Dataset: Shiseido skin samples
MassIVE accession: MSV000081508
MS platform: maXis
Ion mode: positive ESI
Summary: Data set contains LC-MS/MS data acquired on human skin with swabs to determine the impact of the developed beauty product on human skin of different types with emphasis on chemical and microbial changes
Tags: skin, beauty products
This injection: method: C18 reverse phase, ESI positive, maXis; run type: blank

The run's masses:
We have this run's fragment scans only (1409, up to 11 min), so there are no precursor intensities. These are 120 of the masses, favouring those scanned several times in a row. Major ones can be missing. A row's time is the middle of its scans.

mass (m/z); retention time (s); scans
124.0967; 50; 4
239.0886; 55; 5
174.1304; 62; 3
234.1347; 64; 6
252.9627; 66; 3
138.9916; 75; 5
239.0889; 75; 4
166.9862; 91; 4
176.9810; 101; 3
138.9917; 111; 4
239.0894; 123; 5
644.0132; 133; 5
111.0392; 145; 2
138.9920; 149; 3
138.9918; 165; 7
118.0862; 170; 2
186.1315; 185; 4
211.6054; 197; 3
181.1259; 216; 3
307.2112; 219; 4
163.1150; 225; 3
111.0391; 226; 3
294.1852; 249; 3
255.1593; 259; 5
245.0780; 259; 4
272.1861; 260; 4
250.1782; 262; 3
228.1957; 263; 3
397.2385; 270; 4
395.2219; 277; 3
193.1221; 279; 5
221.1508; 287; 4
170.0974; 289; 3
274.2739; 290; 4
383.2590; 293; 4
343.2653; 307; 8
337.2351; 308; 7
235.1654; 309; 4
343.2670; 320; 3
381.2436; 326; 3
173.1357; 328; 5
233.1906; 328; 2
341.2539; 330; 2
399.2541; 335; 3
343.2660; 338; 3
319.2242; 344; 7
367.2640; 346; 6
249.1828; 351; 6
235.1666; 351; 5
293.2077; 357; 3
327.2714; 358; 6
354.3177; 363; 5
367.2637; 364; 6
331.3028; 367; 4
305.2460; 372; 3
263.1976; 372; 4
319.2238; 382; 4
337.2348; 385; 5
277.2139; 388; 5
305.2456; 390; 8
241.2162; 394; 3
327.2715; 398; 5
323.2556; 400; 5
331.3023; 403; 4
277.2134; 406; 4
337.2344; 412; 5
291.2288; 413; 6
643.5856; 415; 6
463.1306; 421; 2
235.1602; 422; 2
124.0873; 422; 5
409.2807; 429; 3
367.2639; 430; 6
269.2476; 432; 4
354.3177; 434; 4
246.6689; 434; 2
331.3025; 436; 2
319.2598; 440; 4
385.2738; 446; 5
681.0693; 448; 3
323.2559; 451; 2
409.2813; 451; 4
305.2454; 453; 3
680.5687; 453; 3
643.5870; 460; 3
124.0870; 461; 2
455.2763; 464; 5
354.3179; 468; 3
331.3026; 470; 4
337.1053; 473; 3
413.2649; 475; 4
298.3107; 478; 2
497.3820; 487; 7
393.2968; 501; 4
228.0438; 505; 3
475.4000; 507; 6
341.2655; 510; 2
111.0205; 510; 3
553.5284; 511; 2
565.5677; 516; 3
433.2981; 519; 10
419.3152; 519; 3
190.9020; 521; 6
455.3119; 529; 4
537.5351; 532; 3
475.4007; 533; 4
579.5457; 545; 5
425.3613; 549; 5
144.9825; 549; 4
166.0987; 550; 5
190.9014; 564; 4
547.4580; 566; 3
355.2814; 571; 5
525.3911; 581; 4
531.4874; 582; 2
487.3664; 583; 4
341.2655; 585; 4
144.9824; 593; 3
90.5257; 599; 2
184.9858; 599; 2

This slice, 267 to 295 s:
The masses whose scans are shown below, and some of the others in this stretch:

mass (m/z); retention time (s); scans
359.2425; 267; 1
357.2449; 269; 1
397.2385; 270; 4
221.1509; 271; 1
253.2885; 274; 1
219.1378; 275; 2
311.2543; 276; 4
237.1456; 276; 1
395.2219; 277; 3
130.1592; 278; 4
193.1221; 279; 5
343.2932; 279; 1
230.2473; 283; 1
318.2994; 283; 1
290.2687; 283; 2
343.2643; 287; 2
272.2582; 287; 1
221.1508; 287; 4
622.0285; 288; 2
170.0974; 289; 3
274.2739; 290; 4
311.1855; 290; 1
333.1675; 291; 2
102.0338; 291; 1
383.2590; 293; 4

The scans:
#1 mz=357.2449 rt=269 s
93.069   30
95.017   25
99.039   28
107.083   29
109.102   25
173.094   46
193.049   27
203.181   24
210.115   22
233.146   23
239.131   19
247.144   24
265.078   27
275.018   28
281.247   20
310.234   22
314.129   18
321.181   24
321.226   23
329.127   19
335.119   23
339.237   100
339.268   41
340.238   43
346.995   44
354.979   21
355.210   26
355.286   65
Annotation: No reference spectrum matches. Formula: undetermined. Losses from the precursor: H2O to 339.237, 2 H2O to 321.226.

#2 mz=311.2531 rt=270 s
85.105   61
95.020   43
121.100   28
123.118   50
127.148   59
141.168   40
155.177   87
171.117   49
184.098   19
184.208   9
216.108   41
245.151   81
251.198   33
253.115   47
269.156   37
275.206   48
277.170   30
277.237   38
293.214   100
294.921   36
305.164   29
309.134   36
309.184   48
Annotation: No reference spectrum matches. Formula: undetermined. By mass alone: 127.148 C9H19+, 123.118 C9H15+.

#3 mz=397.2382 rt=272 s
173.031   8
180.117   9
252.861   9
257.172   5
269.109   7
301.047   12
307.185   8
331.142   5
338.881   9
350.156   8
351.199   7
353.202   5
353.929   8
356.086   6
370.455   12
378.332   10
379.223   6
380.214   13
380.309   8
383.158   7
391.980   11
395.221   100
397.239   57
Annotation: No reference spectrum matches. Formula: undetermined. Losses from the precursor: NH3 to 380.214.

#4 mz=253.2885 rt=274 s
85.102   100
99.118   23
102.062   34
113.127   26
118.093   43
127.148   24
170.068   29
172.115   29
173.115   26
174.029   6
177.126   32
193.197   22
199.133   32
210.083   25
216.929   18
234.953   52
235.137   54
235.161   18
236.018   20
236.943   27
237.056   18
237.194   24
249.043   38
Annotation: Best ion formula, uncertain: C18H37+. Some main peaks are unassigned, so the spectrum may be mixed.

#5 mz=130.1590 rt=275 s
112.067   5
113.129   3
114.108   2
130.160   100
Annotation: Best ion formula, uncertain: C8H20N+.

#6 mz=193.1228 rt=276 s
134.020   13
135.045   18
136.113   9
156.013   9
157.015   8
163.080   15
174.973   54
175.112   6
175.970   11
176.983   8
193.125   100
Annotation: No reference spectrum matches. Formula: undetermined. Losses from the precursor: H2O to 175.112. By mass alone: 136.113 C9H14N+.

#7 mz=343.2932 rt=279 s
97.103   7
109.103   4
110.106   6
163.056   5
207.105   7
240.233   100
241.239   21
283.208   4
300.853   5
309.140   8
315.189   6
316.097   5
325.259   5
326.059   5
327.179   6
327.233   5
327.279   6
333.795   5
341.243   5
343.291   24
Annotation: Best ion formula, uncertain: C19H39N2O3+. (p = 0.83).
Annotated peaks: 97.103: C7H13+ | 109.103: C8H13+ | 240.233: C15H30NO+

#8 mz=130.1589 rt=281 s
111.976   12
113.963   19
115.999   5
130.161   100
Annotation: Best ion formula, uncertain: C8H20N+.

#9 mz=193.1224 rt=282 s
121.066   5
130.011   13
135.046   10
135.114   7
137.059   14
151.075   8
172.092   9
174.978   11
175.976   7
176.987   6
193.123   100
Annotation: Best ion formula, uncertain: C12H17O2+.

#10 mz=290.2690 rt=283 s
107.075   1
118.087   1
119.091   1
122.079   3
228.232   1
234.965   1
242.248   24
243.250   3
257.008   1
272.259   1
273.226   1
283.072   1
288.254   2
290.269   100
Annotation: Best ion formula, uncertain: C16H36NO3+. (p = 0.69).
Annotated peaks: 118.087: C5H12NO2+ | 228.232: C14H30NO+ loss of C2H6O2 | 242.248: C15H32NO+ loss of CH4O2 | 272.259: C16H34NO2+ loss of H2O | 290.269: C16H36NO3+ (precursor)

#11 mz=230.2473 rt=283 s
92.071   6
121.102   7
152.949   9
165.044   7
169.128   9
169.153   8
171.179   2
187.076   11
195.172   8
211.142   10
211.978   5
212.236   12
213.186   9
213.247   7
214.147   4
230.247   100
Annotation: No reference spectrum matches. Formula: undetermined. Losses from the precursor: H2O to 212.236.

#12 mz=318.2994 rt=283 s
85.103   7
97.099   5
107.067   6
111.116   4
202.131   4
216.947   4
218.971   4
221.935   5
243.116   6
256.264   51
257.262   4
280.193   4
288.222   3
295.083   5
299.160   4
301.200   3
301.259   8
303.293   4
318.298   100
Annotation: Best ion formula, uncertain: C18H40NO3+. (p = 0.53).
Annotated peaks: 111.116: C8H15+ | 256.264: C16H34NO+ loss of C2H6O2 | 318.298: C18H40NO3+ (precursor)

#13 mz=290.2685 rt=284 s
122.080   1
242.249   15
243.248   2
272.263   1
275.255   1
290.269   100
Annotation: Ion C16H36NO3+, likely [M+H]+ of C16H35NO3; structure open. (p = 0.79). Likely class: Organonitrogen compounds.
Structure candidates for C16H35NO3 [M+H]+, most likely first: 0.46 N,N-bis(2-hydroxyethyl)dodecan-1-amine oxide, CCCCCCCCCCCC[N+]([O-])(CCO)CCO | 0.54 none of these
Annotated peaks: 122.080: C4H12NO3+ | 242.249: C15H32NO+ loss of CH4O2 | 290.269: C16H36NO3+ (precursor)

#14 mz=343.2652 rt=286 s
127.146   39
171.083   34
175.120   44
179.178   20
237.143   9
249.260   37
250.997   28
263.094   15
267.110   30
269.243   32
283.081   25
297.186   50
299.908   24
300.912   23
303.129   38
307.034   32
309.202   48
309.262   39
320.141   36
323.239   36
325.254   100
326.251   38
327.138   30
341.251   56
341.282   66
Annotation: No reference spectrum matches. Formula: undetermined. Losses from the precursor: H2O to 325.254. By mass alone: 127.146 C9H19+.

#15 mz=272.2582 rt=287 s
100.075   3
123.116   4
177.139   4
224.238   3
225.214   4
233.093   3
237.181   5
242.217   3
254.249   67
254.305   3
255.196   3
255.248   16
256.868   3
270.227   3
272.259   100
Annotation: Ion C16H34NO2+, likely [M+H]+ of C16H33NO2; structure open. (p = 0.80).
Annotated peaks: 100.075: C5H10NO+ | 123.116: C9H15+ | 224.238: C15H30N+ loss of CH4O2 | 254.249: C16H32NO+ loss of H2O | 272.259: C16H34NO2+ (precursor)

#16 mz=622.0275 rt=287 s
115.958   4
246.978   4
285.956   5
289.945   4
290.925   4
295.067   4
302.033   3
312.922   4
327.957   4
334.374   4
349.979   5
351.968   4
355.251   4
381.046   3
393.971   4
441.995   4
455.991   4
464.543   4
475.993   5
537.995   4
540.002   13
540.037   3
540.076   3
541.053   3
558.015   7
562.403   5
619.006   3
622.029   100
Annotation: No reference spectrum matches. Formula: undetermined. Losses from the precursor: CH2O2 + H2O to 558.015.

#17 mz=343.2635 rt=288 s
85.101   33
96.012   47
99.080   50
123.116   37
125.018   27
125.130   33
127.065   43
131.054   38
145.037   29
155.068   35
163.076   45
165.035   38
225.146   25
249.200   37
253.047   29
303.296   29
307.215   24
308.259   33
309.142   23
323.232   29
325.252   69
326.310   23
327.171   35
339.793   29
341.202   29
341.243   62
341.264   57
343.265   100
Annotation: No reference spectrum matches. Formula: undetermined. Losses from the precursor: H2O to 325.252. By mass alone: 85.101 C6H13+.

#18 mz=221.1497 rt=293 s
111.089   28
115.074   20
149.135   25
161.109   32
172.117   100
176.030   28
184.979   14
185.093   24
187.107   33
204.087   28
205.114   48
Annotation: Best ion formula, uncertain: C12H22NaO2+. This ion alone may not settle the call. Some main peaks are unassigned, so the spectrum may be mixed.

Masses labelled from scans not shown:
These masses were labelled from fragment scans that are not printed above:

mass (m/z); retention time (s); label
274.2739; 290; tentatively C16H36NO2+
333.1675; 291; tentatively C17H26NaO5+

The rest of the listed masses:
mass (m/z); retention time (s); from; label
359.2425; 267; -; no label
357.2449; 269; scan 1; no label
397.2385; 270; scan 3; no label
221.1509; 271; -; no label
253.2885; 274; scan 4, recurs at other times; tentatively C18H37+ (the spectrum may be mixed) (perhaps background, or a peak's tail)
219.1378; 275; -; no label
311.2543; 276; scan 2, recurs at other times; no label (perhaps background, or a peak's tail)
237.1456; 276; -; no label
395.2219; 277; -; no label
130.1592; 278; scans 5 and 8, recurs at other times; tentatively C8H20N+ (perhaps background, or a peak's tail)
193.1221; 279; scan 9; tentatively C12H17O2+
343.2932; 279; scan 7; tentatively C19H39N2O3+
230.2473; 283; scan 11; no label
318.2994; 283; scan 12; tentatively C18H40NO3+
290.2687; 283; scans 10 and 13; probably C16H35NO3 [M+H]+
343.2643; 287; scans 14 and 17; no label
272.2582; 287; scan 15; probably C16H33NO2 [M+H]+
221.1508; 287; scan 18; tentatively C12H22NaO2+ (the spectrum may be mixed)
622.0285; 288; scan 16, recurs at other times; no label (perhaps background, or a peak's tail)
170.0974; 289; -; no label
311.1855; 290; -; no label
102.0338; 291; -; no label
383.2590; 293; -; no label